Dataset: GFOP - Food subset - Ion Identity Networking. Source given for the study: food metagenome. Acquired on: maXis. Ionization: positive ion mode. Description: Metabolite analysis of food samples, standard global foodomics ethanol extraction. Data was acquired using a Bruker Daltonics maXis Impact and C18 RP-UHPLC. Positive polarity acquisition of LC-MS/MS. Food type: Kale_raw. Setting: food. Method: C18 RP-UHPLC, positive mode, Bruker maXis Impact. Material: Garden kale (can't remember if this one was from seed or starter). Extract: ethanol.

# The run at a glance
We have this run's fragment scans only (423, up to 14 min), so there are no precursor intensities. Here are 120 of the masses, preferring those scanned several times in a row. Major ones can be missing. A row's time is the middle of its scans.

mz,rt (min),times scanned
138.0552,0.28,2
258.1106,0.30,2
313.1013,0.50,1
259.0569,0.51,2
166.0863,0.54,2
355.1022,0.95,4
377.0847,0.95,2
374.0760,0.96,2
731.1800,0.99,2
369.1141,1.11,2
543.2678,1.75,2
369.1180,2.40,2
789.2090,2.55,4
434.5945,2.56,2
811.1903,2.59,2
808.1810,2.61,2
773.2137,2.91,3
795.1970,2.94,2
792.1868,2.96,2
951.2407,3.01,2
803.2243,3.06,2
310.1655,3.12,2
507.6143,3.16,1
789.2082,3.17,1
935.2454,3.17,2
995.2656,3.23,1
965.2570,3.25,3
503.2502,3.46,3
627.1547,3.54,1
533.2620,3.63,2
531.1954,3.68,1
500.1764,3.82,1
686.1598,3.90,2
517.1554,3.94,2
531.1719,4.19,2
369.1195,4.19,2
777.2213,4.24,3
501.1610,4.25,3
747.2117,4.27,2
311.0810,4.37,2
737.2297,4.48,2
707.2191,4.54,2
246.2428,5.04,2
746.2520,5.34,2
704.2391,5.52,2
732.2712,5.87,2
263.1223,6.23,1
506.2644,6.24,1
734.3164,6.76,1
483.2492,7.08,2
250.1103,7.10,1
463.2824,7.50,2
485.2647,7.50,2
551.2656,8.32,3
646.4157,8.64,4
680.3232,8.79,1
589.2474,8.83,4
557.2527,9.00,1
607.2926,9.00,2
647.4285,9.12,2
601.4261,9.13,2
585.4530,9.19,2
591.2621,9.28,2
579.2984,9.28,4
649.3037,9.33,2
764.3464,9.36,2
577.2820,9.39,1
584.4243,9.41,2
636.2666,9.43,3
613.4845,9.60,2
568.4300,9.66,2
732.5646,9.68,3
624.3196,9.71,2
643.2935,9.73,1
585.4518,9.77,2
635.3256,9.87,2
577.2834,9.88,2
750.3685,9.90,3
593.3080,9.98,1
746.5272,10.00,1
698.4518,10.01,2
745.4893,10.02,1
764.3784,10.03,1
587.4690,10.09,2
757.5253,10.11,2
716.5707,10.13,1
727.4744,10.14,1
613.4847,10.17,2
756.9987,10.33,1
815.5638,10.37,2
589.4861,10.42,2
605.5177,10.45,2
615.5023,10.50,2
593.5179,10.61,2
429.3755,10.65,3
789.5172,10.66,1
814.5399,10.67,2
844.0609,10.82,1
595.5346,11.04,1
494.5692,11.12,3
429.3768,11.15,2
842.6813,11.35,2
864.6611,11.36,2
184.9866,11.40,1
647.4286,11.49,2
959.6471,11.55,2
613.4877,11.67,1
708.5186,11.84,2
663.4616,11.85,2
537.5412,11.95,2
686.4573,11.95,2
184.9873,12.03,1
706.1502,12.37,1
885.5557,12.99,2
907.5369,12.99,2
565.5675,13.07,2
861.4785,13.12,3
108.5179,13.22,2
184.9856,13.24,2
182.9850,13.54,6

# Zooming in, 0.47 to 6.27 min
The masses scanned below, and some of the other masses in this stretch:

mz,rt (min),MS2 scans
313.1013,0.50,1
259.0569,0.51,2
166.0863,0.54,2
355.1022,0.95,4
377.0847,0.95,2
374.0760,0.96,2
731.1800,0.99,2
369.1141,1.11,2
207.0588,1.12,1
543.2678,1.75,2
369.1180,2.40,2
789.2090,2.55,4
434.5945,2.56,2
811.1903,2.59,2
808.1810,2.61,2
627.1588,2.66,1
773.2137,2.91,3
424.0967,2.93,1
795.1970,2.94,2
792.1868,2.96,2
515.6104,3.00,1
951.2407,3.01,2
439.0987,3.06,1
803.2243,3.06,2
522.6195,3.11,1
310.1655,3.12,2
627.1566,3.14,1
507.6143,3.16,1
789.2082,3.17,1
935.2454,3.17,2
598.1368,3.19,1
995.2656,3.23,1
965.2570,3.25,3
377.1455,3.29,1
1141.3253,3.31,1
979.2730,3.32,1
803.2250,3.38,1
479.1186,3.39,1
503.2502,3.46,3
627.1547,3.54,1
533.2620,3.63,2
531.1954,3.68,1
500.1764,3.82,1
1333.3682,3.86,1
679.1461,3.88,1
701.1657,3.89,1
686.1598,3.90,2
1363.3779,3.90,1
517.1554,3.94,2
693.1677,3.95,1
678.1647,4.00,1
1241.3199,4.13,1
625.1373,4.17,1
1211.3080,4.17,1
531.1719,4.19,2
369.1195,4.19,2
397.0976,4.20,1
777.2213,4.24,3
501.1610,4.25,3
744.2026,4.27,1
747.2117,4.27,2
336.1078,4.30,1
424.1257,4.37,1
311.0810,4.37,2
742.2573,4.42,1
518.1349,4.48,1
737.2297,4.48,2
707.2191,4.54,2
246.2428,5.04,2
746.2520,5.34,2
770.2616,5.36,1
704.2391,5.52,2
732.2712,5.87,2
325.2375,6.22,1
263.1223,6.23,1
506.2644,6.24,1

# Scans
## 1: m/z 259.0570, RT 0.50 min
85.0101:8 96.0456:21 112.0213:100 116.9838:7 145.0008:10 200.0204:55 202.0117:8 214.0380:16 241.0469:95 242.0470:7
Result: Formula candidates: C10H15N2O2S2+, score 0.35. Neutral losses: H2O to 241.0469.

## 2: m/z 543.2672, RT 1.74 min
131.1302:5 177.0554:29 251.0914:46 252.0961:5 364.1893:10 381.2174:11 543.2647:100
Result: Formula candidates: C27H40N2NaO8+, score 0.21.

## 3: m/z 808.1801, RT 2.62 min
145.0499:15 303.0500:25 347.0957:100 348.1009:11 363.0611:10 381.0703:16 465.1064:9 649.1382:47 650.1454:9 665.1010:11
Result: Not annotated.

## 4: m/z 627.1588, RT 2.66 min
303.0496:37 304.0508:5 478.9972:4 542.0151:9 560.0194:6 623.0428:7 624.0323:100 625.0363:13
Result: Tentative composition C27H31O17+. Some main peaks are unassigned, so the spectrum may be mixed.

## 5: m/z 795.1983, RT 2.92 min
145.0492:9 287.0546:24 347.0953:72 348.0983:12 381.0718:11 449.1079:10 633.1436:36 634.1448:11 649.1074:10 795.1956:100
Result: Ion C33H40NaO21+, likely [M+Na]+ of C33H40O21; structure open. Confidence 0.96.
Peak formulas, by exact mass:
145.0492 = C6H9O4+
287.0546 = C15H11O6+
347.0953 = C12H20NaO10+
449.1079 = C21H21O11+
795.1956 = precursor
Candidates for C33H40O21 [M+Na]+, with the chance of each:
Kaempferol 3-sophoroside-7-glucoside, O=c1c(OC2OC(CO)C(O)C(O)C2OC2OC(CO)C(O)C(O)C2O)c(-c2ccc(O)cc2)oc2cc(OC3OC(CO)C(O)C(O)C3O)cc(O)c12: 0.07
O=c1c(OC2OC(CO)C(O)C(O)C2O)c(-c2ccc(O)cc2)oc2cc(OC3OC(CO)C(O)C(O)C3OC3OC(CO)C(O)C(O)C3O)cc(O)c12: 0.05
something else: 0.88

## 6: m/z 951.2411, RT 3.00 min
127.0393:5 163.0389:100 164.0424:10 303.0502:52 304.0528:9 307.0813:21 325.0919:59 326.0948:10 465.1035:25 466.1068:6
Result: [M+H]+ of C42H46O25; a weak lead is O=C(C=Cc1ccc(O)c(O)c1)OCC1OC(OC2C(Oc3c(-c4ccc(O)c(O)c4)oc4cc(OC5OC(CO)C(O)C(O)C5O)cc(O)c4c3=O)OC(CO)C(O)C2O)C(O)C(O)C1O or something close to it. Confidence 0.53.
Peak formulas, by exact mass:
127.0393 = C6H7O3+
163.0389 = C9H7O3+
303.0502 = C15H11O7+
307.0813 = C15H15O7+
325.0919 = C15H17O8+
465.1035 = C21H21O12+
Candidates for C42H46O25 [M+H]+, with the chance of each:
O=C(C=Cc1ccc(O)c(O)c1)OCC1OC(OC2C(Oc3c(-c4ccc(O)c(O)c4)oc4cc(OC5OC(CO)C(O)C(O)C5O)cc(O)c4c3=O)OC(CO)C(O)C2O)C(O)C(O)C1O: 0.17
Quercetin 3-(2-caffeoylsophoroside) 7-glucoside, O=C(C=Cc1ccc(O)c(O)c1)OC1C(OC2C(Oc3c(-c4ccc(O)c(O)c4)oc4cc(OC5OC(CO)C(O)C(O)C5O)cc(O)c4c3=O)OC(CO)C(O)C2O)OC(CO)C(O)C1O: 0.08
O=C(C=Cc1ccc(O)c(O)c1)OCC1OC(Oc2c(-c3ccc(O)c(O)c3)oc3cc(OC4OC(CO)C(O)C(O)C4O)cc(O)c3c2=O)C(OC2OC(CO)C(O)C(O)C2O)C(O)C1O (in silico): 0.04
something else: 0.71

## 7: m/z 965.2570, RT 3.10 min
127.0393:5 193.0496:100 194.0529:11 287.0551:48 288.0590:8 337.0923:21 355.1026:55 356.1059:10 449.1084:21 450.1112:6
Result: [M+H]+ of C43H48O25; a weak lead is COc1cc(C=CC(=O)OC2C(OC3C(Oc4c(-c5ccc(O)cc5)oc5cc(OC6OC(CO)C(O)C(O)C6O)cc(O)c5c4=O)OC(CO)C(O)C3O)OC(CO)C(O)C2O)cc(O)c1O or something close to it. Confidence 0.53.
Peak formulas, by exact mass:
127.0393 = C6H7O3+
193.0496 = C10H9O4+
287.0551 = C15H11O6+
337.0923 = C16H17O8+
355.1026 = C16H19O9+
449.1084 = C21H21O11+
Candidates for C43H48O25 [M+H]+, with the chance of each:
COc1cc(C=CC(=O)OC2C(OC3C(Oc4c(-c5ccc(O)cc5)oc5cc(OC6OC(CO)C(O)C(O)C6O)cc(O)c5c4=O)OC(CO)C(O)C3O)OC(CO)C(O)C2O)cc(O)c1O: 0.15
something else: 0.85

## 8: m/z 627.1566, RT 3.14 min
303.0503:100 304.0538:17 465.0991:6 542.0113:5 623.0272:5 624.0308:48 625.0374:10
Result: [M+H]+ of C27H30O17; a weak lead is Quercetin-3,4'-O-di-beta-glucoside, O=c1c(OC2OC(CO)C(O)C(O)C2O)c(-c2ccc(OC3OC(CO)C(O)C(O)C3O)c(O)c2)oc2cc(O)cc(O)c12 or something close to it. Another ion of the same compound would help confirm this. Confidence 0.61.
Peak formulas, by exact mass:
303.0503 = C15H11O7+

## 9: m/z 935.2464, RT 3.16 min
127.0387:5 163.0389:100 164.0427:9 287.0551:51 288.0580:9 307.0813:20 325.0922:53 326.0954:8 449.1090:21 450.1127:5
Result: [M+H]+ of C42H46O24; a weak lead is O=C(C=Cc1ccc(O)c(O)c1)OC1C(OC2C(Oc3c(-c4ccc(O)cc4)oc4cc(OC5OC(CO)C(O)C(O)C5O)cc(O)c4c3=O)OC(CO)C(O)C2O)OC(CO)C(O)C1O or something close to it. Confidence 0.53.
Peak formulas, by exact mass:
127.0387 = C6H7O3+
163.0389 = C9H7O3+
287.0551 = C15H11O6+
307.0813 = C15H15O7+
325.0922 = C15H17O8+
449.1090 = C21H21O11+
Candidates for C42H46O24 [M+H]+, with the chance of each:
O=C(C=Cc1ccc(O)c(O)c1)OC1C(OC2C(Oc3c(-c4ccc(O)cc4)oc4cc(OC5OC(CO)C(O)C(O)C5O)cc(O)c4c3=O)OC(CO)C(O)C2O)OC(CO)C(O)C1O: 0.36
O=C(C=Cc1ccc(O)c(O)c1)OC1C(O)C(CO)OC(OC2C(Oc3c(-c4ccc(O)cc4)oc4cc(OC5OC(CO)C(O)C(O)C5O)cc(O)c4c3=O)OC(CO)C(O)C2O)C1O: 0.06
O=C(C=Cc1ccc(O)c(O)c1)OCC1OC(OC2C(Oc3c(-c4ccc(O)cc4)oc4cc(OC5OC(CO)C(O)C(O)C5O)cc(O)c4c3=O)OC(CO)C(O)C2O)C(O)C(O)C1O: 0.06
O=C(C=Cc1ccc(O)c(O)c1)OCC1OC(Oc2c(-c3ccc(O)cc3)oc3cc(OC4OC(CO)C(O)C(O)C4O)cc(O)c3c2=O)C(OC2OC(CO)C(O)C(O)C2O)C(O)C1O: 0.06
something else: 0.46

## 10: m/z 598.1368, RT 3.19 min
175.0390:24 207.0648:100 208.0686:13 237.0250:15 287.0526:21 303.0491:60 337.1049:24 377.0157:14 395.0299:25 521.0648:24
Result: Formula candidates: C21H32N3O13S2+, score 0.10.

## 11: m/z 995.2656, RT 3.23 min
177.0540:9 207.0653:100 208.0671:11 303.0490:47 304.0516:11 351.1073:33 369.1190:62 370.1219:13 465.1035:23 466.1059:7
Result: Ion C44H51O26+, likely [M+H]+ of C44H50O26; structure open. Confidence 0.94.
Peak formulas, by exact mass:
177.0540 = C10H9O3+
207.0653 = C11H11O4+
303.0490 = C15H11O7+
351.1073 = C17H19O8+
369.1190 = C17H21O9+
465.1035 = C21H21O12+
Candidates for C44H50O26 [M+H]+, with the chance of each:
COc1cc(C=CC(=O)OC2C(OC3C(Oc4c(-c5ccc(O)c(O)c5)oc5cc(OC6OC(CO)C(O)C(O)C6O)cc(O)c5c4=O)OC(CO)C(O)C3O)OC(CO)C(O)C2O)cc(OC)c1O: 0.13
COc1cc(C=CC(=O)OCC2OC(OC3C(Oc4c(-c5ccc(O)c(O)c5)oc5cc(OC6OC(CO)C(O)C(O)C6O)cc(O)c5c4=O)OC(CO)C(O)C3O)C(O)C(O)C2O)cc(OC)c1O: 0.07
COc1cc(C=CC(=O)OC2C(OCC3OC(Oc4cc(O)c5c(=O)c(OC6OC(CO)C(O)C(O)C6O)c(-c6ccc(O)c(O)c6)oc5c4)C(O)C(O)C3O)OC(CO)C(O)C2O)cc(OC)c1O: 0.06
COc1cc(C=CC(=O)OCC2OC(OC3C(Oc4c(-c5ccc(O)c(O)c5)oc5cc(O)cc(O)c5c4=O)OC(CO)C(O)C3O)C(OC3OC(CO)C(O)C(O)C3O)C(O)C2O)cc(OC)c1O (in silico): 0.03
something else: 0.71

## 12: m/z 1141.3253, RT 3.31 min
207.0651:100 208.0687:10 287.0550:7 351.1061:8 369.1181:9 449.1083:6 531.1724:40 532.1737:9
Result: [M+H]+ of C50H60O30; a weak lead is COc1cc(C=CC(=O)OC2C(OC3C(Oc4c(-c5ccc(O)cc5)oc5cc(OC6OC(CO)C(OC7OC(CO)C(O)C(O)C7O)C(O)C6O)cc(O)c5c4=O)OC(CO)C(O)C3O)OC(CO)C(O)C2O)cc(OC)c1O or something close to it. Confidence 0.50.
Peak formulas, by exact mass:
207.0651 = C11H11O4+
287.0550 = C15H11O6+
351.1061 = C17H19O8+
369.1181 = C17H21O9+
449.1083 = C21H21O11+

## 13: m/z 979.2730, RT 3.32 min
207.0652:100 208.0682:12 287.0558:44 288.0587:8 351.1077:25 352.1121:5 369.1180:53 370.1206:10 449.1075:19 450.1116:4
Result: [M+H]+ of C44H50O25; a weak lead is COc1cc(C=CC(=O)OC2C(OC3C(Oc4c(-c5ccc(O)cc5)oc5cc(OC6OC(CO)C(O)C(O)C6O)cc(O)c5c4=O)OC(CO)C(O)C3O)OC(CO)C(O)C2O)cc(OC)c1O or something close to it. Confidence 0.53.
Peak formulas, by exact mass:
207.0652 = C11H11O4+
287.0558 = C15H11O6+
351.1077 = C17H19O8+
369.1180 = C17H21O9+
449.1075 = C21H21O11+
Candidates for C44H50O25 [M+H]+, with the chance of each:
COc1cc(C=CC(=O)OC2C(OC3C(Oc4c(-c5ccc(O)cc5)oc5cc(OC6OC(CO)C(O)C(O)C6O)cc(O)c5c4=O)OC(CO)C(O)C3O)OC(CO)C(O)C2O)cc(OC)c1O: 0.11
COc1cc(C=CC(=O)OC2C(Oc3c(-c4ccc(O)cc4)oc4cc(OC5OC(CO)C(O)C(O)C5OC5OC(CO)C(O)C(O)C5O)cc(O)c4c3=O)OC(CO)C(O)C2O)cc(OC)c1O: 0.10
COc1cc(C=CC(=O)OCC2OC(OC3C(Oc4c(-c5ccc(O)cc5)oc5cc(OC6OC(CO)C(O)C(O)C6O)cc(O)c5c4=O)OC(CO)C(O)C3O)C(O)C(O)C2O)cc(OC)c1O: 0.04
something else: 0.75

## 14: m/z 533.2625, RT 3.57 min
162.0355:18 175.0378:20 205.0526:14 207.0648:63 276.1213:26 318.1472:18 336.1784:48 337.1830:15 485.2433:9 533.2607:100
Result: Not annotated.

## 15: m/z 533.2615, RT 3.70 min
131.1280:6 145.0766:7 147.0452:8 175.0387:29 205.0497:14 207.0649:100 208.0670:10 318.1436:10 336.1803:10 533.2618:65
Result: Ion C25H41O12+, likely [M+H]+ of C25H40O12; structure open. This scan alone may not settle the call. Confidence 0.71.
Peak formulas, by exact mass:
175.0387 = C10H7O3+
205.0497 = C11H9O4+
207.0649 = C11H11O4+
533.2618 = precursor

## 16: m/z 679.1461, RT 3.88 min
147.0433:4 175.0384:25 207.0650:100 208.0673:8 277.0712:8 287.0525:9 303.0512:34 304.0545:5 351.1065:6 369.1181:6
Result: No confident match or formula.

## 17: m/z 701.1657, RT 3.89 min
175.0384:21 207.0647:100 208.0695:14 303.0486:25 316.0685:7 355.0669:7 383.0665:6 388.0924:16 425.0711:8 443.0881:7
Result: No confident match or formula.

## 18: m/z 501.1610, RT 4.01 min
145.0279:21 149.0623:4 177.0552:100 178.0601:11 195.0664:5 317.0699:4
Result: Ion C22H29O13+, likely [M+H-H2O]+ of C22H30O14; structure open. Confidence 0.88.
Peak formulas, by exact mass:
145.0279 = C9H5O2+
177.0552 = C10H9O3+
317.0699 = C9H17O12+
Candidates for C22H30O14 [M+H-H2O]+, with the chance of each:
Sibiricose A5, COc1cc(C=CC(=O)OC2C(O)C(CO)OC2(CO)OC2OC(CO)C(O)C(O)C2O)ccc1O: 0.08
Arillatose B, COc1cc(C=CC(=O)OCC2OC(OC3(CO)OC(CO)C(O)C3O)C(O)C(O)C2O)ccc1O: 0.06
something else: 0.86

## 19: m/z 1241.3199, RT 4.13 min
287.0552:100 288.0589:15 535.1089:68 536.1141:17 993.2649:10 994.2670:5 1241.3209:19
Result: [M]+ of C57H61O31; a weak lead is COc1cc(C=CC(=O)OCC2OC(Oc3cc4c(OC5OC(COC(=O)CC(=O)O)C(O)C(O)C5O)cc(O)cc4[o+]c3-c3ccc(O)c(O)c3)C(OC3OC(CO)C(O)C(O)C3OC(=O)C=Cc3cc(OC)c(O)c(OC)c3)C(O)C2O)ccc1O or something close to it. Confidence 0.51.
Peak formulas, by exact mass:
287.0552 = C15H11O6+
993.2649 = C48H49O23+
1241.3209 = precursor
Candidates for C57H61O31 [M]+, with the chance of each:
COc1cc(C=CC(=O)OCC2OC(Oc3cc4c(OC5OC(COC(=O)CC(=O)O)C(O)C(O)C5O)cc(O)cc4[o+]c3-c3ccc(O)c(O)c3)C(OC3OC(CO)C(O)C(O)C3OC(=O)C=Cc3cc(OC)c(O)c(OC)c3)C(O)C2O)ccc1O: 0.39
something else: 0.61

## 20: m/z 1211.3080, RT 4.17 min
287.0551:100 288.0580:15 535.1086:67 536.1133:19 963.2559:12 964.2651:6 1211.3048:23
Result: [M]+ of C56H59O30; a weak lead is COc1cc(C=CC(=O)OC2C(OC3C(Oc4cc5c(OC6OC(COC(=O)CC(=O)O)C(O)C(O)C6O)cc(O)cc5[o+]c4-c4ccc(O)c(O)c4)OC(COC(=O)C=Cc4ccc(O)cc4)C(O)C3O)OC(CO)C(O)C2O)cc(OC)c1O or something close to it. Confidence 0.53.
Peak formulas, by exact mass:
287.0551 = C15H11O6+
963.2559 = C47H47O22+
1211.3048 = precursor
Candidates for C56H59O30 [M]+, with the chance of each:
COc1cc(C=CC(=O)OC2C(OC3C(Oc4cc5c(OC6OC(COC(=O)CC(=O)O)C(O)C(O)C6O)cc(O)cc5[o+]c4-c4ccc(O)c(O)c4)OC(COC(=O)C=Cc4ccc(O)cc4)C(O)C3O)OC(CO)C(O)C2O)cc(OC)c1O: 0.39
COc1cc(C=CC(=O)OCC2OC(Oc3cc4c(OC5OC(COC(=O)CC(=O)O)C(O)C(O)C5O)cc(O)cc4[o+]c3-c3ccc(O)c(O)c3)C(OC3OCC(O)C(O)C3OC(=O)C=Cc3cc(OC)c(O)c(OC)c3)C(O)C2O)ccc1O: 0.31
something else: 0.30

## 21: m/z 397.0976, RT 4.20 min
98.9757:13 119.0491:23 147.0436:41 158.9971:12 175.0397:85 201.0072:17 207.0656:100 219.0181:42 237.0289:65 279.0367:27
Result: Likely metal adduct ion. Confidence 0.56.

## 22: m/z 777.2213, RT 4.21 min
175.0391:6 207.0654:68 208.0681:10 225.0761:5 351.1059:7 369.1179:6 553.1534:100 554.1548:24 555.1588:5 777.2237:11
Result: Ion C34H42NaO19+, likely [M+Na]+ of C34H42O19; structure open. Confidence 0.98.
Peak formulas, by exact mass:
175.0391 = C10H7O3+
207.0654 = C11H11O4+
225.0761 = C11H13O5+
369.1179 = C17H21O9+
777.2237 = precursor
Candidates for C34H42O19 [M+Na]+, with the chance of each:
1,2-Disinapoylgentiobiose, COc1cc(C=CC(=O)OC2OC(COC3OC(CO)C(O)C(O)C3O)C(O)C(O)C2OC(=O)C=Cc2cc(OC)c(O)c(OC)c2)cc(OC)c1O: 0.21
Sibiricose A4, COc1cc(C=CC(=O)OC2C(CO)OC(OC3(CO)OC(CO)C(O)C3OC(=O)C=Cc3cc(OC)c(O)c(OC)c3)C(O)C2O)cc(OC)c1O: 0.07
COc1cc(C=CC(=O)OCC2OC(OCC3OC(OC(=O)C=Cc4cc(OC)c(O)c(OC)c4)C(O)C(O)C3O)C(O)C(O)C2O)cc(OC)c1O: 0.06
COc1cc(C=CC(=O)OC2OC(COC3OC(CO)C(O)C(O)C3O)C(OC(=O)C=Cc3cc(OC)c(O)c(OC)c3)C(O)C2O)cc(OC)c1O: 0.04
3',6-Disinapoylsucrose, COc1cc(C=CC(=O)OCC2OC(OC3(CO)OC(CO)C(O)C3OC(=O)C=Cc3cc(OC)c(O)c(OC)c3)C(O)C(O)C2O)cc(OC)c1O: 0.04
something else: 0.58

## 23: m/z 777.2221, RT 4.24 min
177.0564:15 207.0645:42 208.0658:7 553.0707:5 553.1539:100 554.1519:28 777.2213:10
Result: Ion C34H42NaO19+, likely [M+Na]+ of C34H42O19; structure open. Confidence 0.98.
Peak formulas, by exact mass:
207.0645 = C11H11O4+
777.2213 = precursor
Candidates for C34H42O19 [M+Na]+, with the chance of each:
1,2-Disinapoylgentiobiose, COc1cc(C=CC(=O)OC2OC(COC3OC(CO)C(O)C(O)C3O)C(O)C(O)C2OC(=O)C=Cc2cc(OC)c(O)c(OC)c2)cc(OC)c1O: 0.21
Sibiricose A4, COc1cc(C=CC(=O)OC2C(CO)OC(OC3(CO)OC(CO)C(O)C3OC(=O)C=Cc3cc(OC)c(O)c(OC)c3)C(O)C2O)cc(OC)c1O: 0.07
COc1cc(C=CC(=O)OCC2OC(OCC3OC(OC(=O)C=Cc4cc(OC)c(O)c(OC)c4)C(O)C(O)C3O)C(O)C(O)C2O)cc(OC)c1O: 0.06
COc1cc(C=CC(=O)OC2OC(COC3OC(CO)C(O)C(O)C3O)C(OC(=O)C=Cc3cc(OC)c(O)c(OC)c3)C(O)C2O)cc(OC)c1O: 0.04
3',6-Disinapoylsucrose, COc1cc(C=CC(=O)OCC2OC(OC3(CO)OC(CO)C(O)C3OC(=O)C=Cc3cc(OC)c(O)c(OC)c3)C(O)C(O)C2O)cc(OC)c1O: 0.04
something else: 0.58

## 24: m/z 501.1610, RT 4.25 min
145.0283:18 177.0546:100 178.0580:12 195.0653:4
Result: Ion C22H29O13+, likely [M+H-H2O]+ of C22H30O14; structure open. Confidence 0.88.
Peak formulas, by exact mass:
145.0283 = C9H5O2+
177.0546 = C10H9O3+
195.0653 = C10H11O4+
Candidates for C22H30O14 [M+H-H2O]+, with the chance of each:
Sibiricose A5, COc1cc(C=CC(=O)OC2C(O)C(CO)OC2(CO)OC2OC(CO)C(O)C(O)C2O)ccc1O: 0.08
Arillatose B, COc1cc(C=CC(=O)OCC2OC(OC3(CO)OC(CO)C(O)C3O)C(O)C(O)C2O)ccc1O: 0.06
something else: 0.86

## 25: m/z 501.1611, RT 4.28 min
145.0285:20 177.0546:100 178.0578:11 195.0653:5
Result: Ion C22H29O13+, likely [M+H-H2O]+ of C22H30O14; structure open. Confidence 0.88.
Peak formulas, by exact mass:
145.0285 = C9H5O2+
177.0546 = C10H9O3+
195.0653 = C10H11O4+
Candidates for C22H30O14 [M+H-H2O]+, with the chance of each:
Sibiricose A5, COc1cc(C=CC(=O)OC2C(O)C(CO)OC2(CO)OC2OC(CO)C(O)C(O)C2O)ccc1O: 0.08
Arillatose B, COc1cc(C=CC(=O)OCC2OC(OC3(CO)OC(CO)C(O)C3O)C(O)C(O)C2O)ccc1O: 0.06
something else: 0.86

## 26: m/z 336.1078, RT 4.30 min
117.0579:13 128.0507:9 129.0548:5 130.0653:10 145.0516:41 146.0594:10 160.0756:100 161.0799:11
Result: [M+H]+ of C16H17NO7; a weak lead is COn1cc(CC2(O)C(=O)OC3C(O)COC32O)c2ccccc21 or something close to it. Confidence 0.53.
Peak formulas, by exact mass:
117.0579 = C8H7N+•
129.0548 = C6H9O3+
130.0653 = C9H8N+
145.0516 = C9H7NO+•
146.0594 = C9H8NO+
160.0756 = C10H10NO+

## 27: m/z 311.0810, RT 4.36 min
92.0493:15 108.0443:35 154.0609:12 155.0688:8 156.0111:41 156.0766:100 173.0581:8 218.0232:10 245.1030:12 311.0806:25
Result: Likely Sulfadimethoxine, COc1cc(NS(=O)(=O)c2ccc(N)cc2)nc(OC)n1 (C12H14N4O4S, [M+H]+). Confidence 0.79.
Peak formulas, by exact mass:
92.0493 = C6H6N+
108.0443 = C6H6NO+
154.0609 = C6H8N3O2+
156.0111 = C6H6NO2S+
156.0766 = C6H10N3O2+
218.0232 = C6H8N3O4S+
245.1030 = C12H13N4O2+
311.0806 = precursor
Candidates for C12H14N4O4S [M+H]+, with the chance of each:
Sulfadimethoxine, COc1cc(NS(=O)(=O)c2ccc(N)cc2)nc(OC)n1: 0.79
sulphamoprine, COc1cc(OC)nc(NS(=O)(=O)c2ccc(N)cc2)n1: 0.09
Sulfadoxine, COc1ncnc(NS(=O)(=O)c2ccc(N)cc2)c1OC: 0.05
something else: 0.07

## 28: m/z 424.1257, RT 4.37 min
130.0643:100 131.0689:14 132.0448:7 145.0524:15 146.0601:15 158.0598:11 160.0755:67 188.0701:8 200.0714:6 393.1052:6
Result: By mass alone: 130.0643 C9H8N+.

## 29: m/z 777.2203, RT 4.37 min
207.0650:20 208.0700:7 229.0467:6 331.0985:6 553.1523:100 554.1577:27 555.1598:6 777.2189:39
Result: Ion C34H42NaO19+, likely [M+Na]+ of C34H42O19; structure open. Confidence 1.00.
Peak formulas, by exact mass:
207.0650 = C11H11O4+
229.0467 = C11H10NaO4+
331.0985 = C12H20NaO9+
777.2189 = precursor
Candidates for C34H42O19 [M+Na]+, with the chance of each:
1,2-Disinapoylgentiobiose, COc1cc(C=CC(=O)OC2OC(COC3OC(CO)C(O)C(O)C3O)C(O)C(O)C2OC(=O)C=Cc2cc(OC)c(O)c(OC)c2)cc(OC)c1O: 0.21
Sibiricose A4, COc1cc(C=CC(=O)OC2C(CO)OC(OC3(CO)OC(CO)C(O)C3OC(=O)C=Cc3cc(OC)c(O)c(OC)c3)C(O)C2O)cc(OC)c1O: 0.07
COc1cc(C=CC(=O)OCC2OC(OCC3OC(OC(=O)C=Cc4cc(OC)c(O)c(OC)c4)C(O)C(O)C3O)C(O)C(O)C2O)cc(OC)c1O: 0.06
COc1cc(C=CC(=O)OC2OC(COC3OC(CO)C(O)C(O)C3O)C(OC(=O)C=Cc3cc(OC)c(O)c(OC)c3)C(O)C2O)cc(OC)c1O: 0.04
3',6-Disinapoylsucrose, COc1cc(C=CC(=O)OCC2OC(OC3(CO)OC(CO)C(O)C3OC(=O)C=Cc3cc(OC)c(O)c(OC)c3)C(O)C(O)C2O)cc(OC)c1O: 0.04
something else: 0.58

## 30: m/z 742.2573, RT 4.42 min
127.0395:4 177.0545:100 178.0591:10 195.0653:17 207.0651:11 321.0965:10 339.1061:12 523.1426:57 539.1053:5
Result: [M+NH4]+ of C33H40O18; a weak lead is COc1cc(C=CC(=O)OC2OC(COC3OC(COC(=O)C=Cc4cc(OC)c(O)c(OC)c4)C(O)C(O)C3O)C(O)C(O)C2O)ccc1O or something close to it. Confidence 0.52.
Peak formulas, by exact mass:
127.0395 = C6H7O3+
177.0545 = C10H9O3+
195.0653 = C10H11O4+
207.0651 = C11H11O4+
321.0965 = C16H17O7+
339.1061 = C16H19O8+
523.1426 = C24H27O13+

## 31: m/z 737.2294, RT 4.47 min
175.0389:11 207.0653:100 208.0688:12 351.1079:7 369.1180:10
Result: Ion C34H41O18+, likely [M+H-H2O]+ of C34H42O19; structure open. Confidence 0.95.
Peak formulas, by exact mass:
175.0389 = C10H7O3+
207.0653 = C11H11O4+
351.1079 = C17H19O8+
369.1180 = C17H21O9+
Candidates for C34H42O19 [M+H-H2O]+, with the chance of each:
1,2-Disinapoylgentiobiose, COc1cc(C=CC(=O)OC2OC(COC3OC(CO)C(O)C(O)C3O)C(O)C(O)C2OC(=O)C=Cc2cc(OC)c(O)c(OC)c2)cc(OC)c1O: 0.06
3',6-Disinapoylsucrose, COc1cc(C=CC(=O)OCC2OC(OC3(CO)OC(CO)C(O)C3OC(=O)C=Cc3cc(OC)c(O)c(OC)c3)C(O)C(O)C2O)cc(OC)c1O: 0.06
COc1cc(C=CC(=O)OCC2OC(CO)(OC3OC(CO)C(O)C(OC(=O)C=Cc4cc(OC)c(O)c(OC)c4)C3O)C(O)C2O)cc(OC)c1O: 0.03
something else: 0.85

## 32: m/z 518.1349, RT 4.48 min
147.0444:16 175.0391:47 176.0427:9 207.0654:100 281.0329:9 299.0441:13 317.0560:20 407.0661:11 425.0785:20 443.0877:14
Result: Formula candidates: C30H20N3O6+, score 0.16.

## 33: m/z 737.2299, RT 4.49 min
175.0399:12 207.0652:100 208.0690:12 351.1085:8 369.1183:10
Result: Ion C34H41O18+, likely [M+H-H2O]+ of C34H42O19; structure open. Confidence 0.95. Class: Cinnamic acids and derivatives.
Peak formulas, by exact mass:
207.0652 = C11H11O4+
351.1085 = C17H19O8+
369.1183 = C17H21O9+
Candidates for C34H42O19 [M+H-H2O]+, with the chance of each:
1,2-Disinapoylgentiobiose, COc1cc(C=CC(=O)OC2OC(COC3OC(CO)C(O)C(O)C3O)C(O)C(O)C2OC(=O)C=Cc2cc(OC)c(O)c(OC)c2)cc(OC)c1O: 0.06
3',6-Disinapoylsucrose, COc1cc(C=CC(=O)OCC2OC(OC3(CO)OC(CO)C(O)C3OC(=O)C=Cc3cc(OC)c(O)c(OC)c3)C(O)C(O)C2O)cc(OC)c1O: 0.06
COc1cc(C=CC(=O)OCC2OC(CO)(OC3OC(CO)C(O)C(OC(=O)C=Cc4cc(OC)c(O)c(OC)c4)C3O)C(O)C2O)cc(OC)c1O: 0.03
something else: 0.85

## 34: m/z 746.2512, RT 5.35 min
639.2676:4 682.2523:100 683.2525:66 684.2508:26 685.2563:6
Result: Formula candidates: C32H44NO19+, score 0.71. The first would be C32H40O19 as [M+NH4]+.

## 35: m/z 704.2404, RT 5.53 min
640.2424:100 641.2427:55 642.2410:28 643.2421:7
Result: Formula candidates: C38H39N3NaO7S+, score 0.18.

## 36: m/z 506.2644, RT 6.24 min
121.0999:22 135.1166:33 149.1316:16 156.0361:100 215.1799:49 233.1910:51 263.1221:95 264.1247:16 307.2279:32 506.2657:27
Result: By mass alone: 149.1316 C11H17+, 135.1166 C10H15+.

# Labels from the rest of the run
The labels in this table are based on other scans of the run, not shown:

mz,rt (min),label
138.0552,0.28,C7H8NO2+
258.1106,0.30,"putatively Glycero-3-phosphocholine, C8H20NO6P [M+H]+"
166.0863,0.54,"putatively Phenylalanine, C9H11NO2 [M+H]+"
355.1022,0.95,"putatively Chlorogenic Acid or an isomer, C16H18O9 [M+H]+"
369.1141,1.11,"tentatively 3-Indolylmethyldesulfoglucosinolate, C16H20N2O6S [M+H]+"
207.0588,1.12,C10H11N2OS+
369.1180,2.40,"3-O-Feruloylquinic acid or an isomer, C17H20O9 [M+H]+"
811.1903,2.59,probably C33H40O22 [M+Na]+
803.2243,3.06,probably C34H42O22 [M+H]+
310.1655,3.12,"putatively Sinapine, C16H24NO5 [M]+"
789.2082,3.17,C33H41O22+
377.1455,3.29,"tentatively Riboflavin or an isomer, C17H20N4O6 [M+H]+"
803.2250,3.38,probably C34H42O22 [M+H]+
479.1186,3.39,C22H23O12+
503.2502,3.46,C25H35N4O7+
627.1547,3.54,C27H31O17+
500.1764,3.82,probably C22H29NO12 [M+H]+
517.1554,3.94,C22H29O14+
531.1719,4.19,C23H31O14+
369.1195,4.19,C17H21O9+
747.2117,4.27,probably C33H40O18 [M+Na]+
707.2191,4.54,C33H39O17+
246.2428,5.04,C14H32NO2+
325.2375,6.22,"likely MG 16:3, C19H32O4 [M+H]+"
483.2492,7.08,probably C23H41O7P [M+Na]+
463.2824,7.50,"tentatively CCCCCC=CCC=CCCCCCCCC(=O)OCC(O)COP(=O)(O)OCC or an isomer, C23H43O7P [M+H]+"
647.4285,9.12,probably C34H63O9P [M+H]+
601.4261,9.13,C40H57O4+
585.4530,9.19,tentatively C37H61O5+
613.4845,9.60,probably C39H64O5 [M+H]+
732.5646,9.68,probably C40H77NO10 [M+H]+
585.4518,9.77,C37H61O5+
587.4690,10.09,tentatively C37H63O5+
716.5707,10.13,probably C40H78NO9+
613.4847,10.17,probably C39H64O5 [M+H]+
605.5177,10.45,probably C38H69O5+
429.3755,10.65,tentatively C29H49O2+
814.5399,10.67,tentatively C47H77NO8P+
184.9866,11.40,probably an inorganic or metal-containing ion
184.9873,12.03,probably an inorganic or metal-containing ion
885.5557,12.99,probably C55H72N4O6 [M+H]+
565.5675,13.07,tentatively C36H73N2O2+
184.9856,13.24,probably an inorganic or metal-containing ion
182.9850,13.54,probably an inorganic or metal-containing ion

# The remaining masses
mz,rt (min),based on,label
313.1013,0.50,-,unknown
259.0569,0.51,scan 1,unknown
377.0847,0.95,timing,probably [M+Na]+ of the molecule that gives 355.1022 (putatively Chlorogenic Acid or an isomer)
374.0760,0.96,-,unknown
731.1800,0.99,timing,probably [2M+Na]+ of the molecule that gives 355.1022 (putatively Chlorogenic Acid or an isomer)
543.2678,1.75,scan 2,unknown
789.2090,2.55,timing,probably [M+H]+ of the molecule that gives 811.1903 (C33H40O22)
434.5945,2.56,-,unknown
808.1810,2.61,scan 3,unknown
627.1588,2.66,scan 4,tentatively C27H31O17+ (the spectrum may be mixed)
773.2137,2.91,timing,probably [M+H]+ of the molecule that gives 795.1970 (C33H40O21)
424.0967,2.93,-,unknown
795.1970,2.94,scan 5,probably C33H40O21 [M+Na]+
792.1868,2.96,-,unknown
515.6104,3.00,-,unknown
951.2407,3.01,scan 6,"tentatively O=C(C=Cc1ccc(O)c(O)c1)OCC1OC(OC2C(Oc3c(-c4ccc(O)c(O)c4)oc4cc(OC5OC(CO)C(O)C(O)C5O)cc(O)c4c3=O)OC(CO)C(O)C2O)C(O)C(O)C1O or an isomer, C42H46O25 [M+H]+"
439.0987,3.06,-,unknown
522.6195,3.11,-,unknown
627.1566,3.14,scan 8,"tentatively Quercetin-3,4'-O-di-beta-glucoside or an isomer, C27H30O17 [M+H]+"
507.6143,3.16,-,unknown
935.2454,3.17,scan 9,"tentatively O=C(C=Cc1ccc(O)c(O)c1)OC1C(OC2C(Oc3c(-c4ccc(O)cc4)oc4cc(OC5OC(CO)C(O)C(O)C5O)cc(O)c4c3=O)OC(CO)C(O)C2O)OC(CO)C(O)C1O or an isomer, C42H46O24 [M+H]+"
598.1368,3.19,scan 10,unknown
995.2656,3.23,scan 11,probably C44H50O26 [M+H]+
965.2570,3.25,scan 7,"tentatively COc1cc(C=CC(=O)OC2C(OC3C(Oc4c(-c5ccc(O)cc5)oc5cc(OC6OC(CO)C(O)C(O)C6O)cc(O)c5c4=O)OC(CO)C(O)C3O)OC(CO)C(O)C2O)cc(O)c1O or an isomer, C43H48O25 [M+H]+"
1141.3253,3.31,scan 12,"tentatively COc1cc(C=CC(=O)OC2C(OC3C(Oc4c(-c5ccc(O)cc5)oc5cc(OC6OC(CO)C(OC7OC(CO)C(O)C(O)C7O)C(O)C6O)cc(O)c5c4=O)OC(CO)C(O)C3O)OC(CO)C(O)C2O)cc(OC)c1O or an isomer, C50H60O30 [M+H]+"
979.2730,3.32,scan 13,"tentatively COc1cc(C=CC(=O)OC2C(OC3C(Oc4c(-c5ccc(O)cc5)oc5cc(OC6OC(CO)C(O)C(O)C6O)cc(O)c5c4=O)OC(CO)C(O)C3O)OC(CO)C(O)C2O)cc(OC)c1O or an isomer, C44H50O25 [M+H]+"
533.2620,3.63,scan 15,probably C25H40O12 [M+H]+
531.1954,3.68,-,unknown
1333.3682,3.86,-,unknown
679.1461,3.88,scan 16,unknown
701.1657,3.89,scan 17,unknown
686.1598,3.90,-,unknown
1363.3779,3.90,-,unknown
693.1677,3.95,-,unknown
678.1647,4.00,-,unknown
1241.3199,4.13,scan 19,"tentatively COc1cc(C=CC(=O)OCC2OC(Oc3cc4c(OC5OC(COC(=O)CC(=O)O)C(O)C(O)C5O)cc(O)cc4[o+]c3-c3ccc(O)c(O)c3)C(OC3OC(CO)C(O)C(O)C3OC(=O)C=Cc3cc(OC)c(O)c(OC)c3)C(O)C2O)ccc1O or an isomer, C57H61O31 [M]+"
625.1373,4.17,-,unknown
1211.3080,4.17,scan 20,"tentatively COc1cc(C=CC(=O)OC2C(OC3C(Oc4cc5c(OC6OC(COC(=O)CC(=O)O)C(O)C(O)C6O)cc(O)cc5[o+]c4-c4ccc(O)c(O)c4)OC(COC(=O)C=Cc4ccc(O)cc4)C(O)C3O)OC(CO)C(O)C2O)cc(OC)c1O or an isomer, C56H59O30 [M]+"
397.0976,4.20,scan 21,probably a metal adduct ion
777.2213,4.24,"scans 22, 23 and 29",probably C34H42O19 [M+Na]+
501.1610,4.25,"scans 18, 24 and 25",probably C22H30O14 [M+H-H2O]+
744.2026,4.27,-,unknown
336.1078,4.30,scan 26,"tentatively COn1cc(CC2(O)C(=O)OC3C(O)COC32O)c2ccccc21 or an isomer, C16H17NO7 [M+H]+"
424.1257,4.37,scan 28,unknown
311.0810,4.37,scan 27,"likely Sulfadimethoxine, C12H14N4O4S [M+H]+, often an added standard"
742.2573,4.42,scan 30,"tentatively COc1cc(C=CC(=O)OC2OC(COC3OC(COC(=O)C=Cc4cc(OC)c(O)c(OC)c4)C(O)C(O)C3O)C(O)C(O)C2O)ccc1O or an isomer, C33H40O18 [M+NH4]+"
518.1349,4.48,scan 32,unknown
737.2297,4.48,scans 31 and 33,probably C34H42O19 [M+H-H2O]+
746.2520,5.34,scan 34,unknown
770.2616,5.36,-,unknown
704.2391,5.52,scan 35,unknown
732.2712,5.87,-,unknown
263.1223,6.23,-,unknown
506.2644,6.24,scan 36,unknown
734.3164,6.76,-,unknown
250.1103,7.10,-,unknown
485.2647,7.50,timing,probably [M+Na]+ of the molecule that gives 463.2824 (tentatively CCCCCC=CCC=CCCCCCCCC(=O)OCC(O)COP(=O)(O)OCC or an isomer)
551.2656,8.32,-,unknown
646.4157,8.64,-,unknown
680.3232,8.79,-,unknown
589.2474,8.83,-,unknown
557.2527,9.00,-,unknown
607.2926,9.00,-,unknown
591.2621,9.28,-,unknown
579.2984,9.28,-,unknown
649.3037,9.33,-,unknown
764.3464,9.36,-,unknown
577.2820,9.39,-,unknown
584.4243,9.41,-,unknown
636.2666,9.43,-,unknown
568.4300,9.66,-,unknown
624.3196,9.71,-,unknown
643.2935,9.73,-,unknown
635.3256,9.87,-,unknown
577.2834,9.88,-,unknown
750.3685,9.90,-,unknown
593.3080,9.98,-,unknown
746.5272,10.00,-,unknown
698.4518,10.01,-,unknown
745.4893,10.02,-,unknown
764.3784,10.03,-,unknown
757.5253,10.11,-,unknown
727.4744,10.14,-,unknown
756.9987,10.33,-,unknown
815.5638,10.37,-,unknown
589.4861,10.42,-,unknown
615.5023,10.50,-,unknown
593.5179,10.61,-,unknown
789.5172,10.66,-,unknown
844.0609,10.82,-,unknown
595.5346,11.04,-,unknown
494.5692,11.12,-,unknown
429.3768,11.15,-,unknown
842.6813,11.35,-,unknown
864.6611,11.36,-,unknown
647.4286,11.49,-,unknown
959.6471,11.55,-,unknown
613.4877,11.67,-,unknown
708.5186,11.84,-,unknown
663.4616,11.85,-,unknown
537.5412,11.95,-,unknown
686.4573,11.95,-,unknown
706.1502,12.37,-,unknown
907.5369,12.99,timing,probably [M+Na]+ of the molecule that gives 885.5557 (C55H72N4O6)
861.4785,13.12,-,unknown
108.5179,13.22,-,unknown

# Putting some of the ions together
- At 0.95 min, 3 masses probably come from one molecule, putatively Chlorogenic Acid or an isomer (C16H18O9): 355.1022 [M+H]+, 377.0847 [M+Na]+ and 731.1800 [2M+Na]+.
- At 2.59 min, 2 masses probably come from one molecule, C33H40O22: 811.1903 [M+Na]+ and 789.2090 [M+H]+.
- At 2.94 min, 2 masses probably come from one molecule, C33H40O21: 795.1970 [M+Na]+ and 773.2137 [M+H]+.
- At 7.50 min, 2 masses probably come from one molecule, tentatively CCCCCC=CCC=CCCCCCCCC(=O)OCC(O)COP(=O)(O)OCC or an isomer (C23H43O7P): 463.2824 [M+H]+ and 485.2647 [M+Na]+.
- At 12.99 min, 2 masses probably come from one molecule, C55H72N4O6: 885.5557 [M+H]+ and 907.5369 [M+Na]+.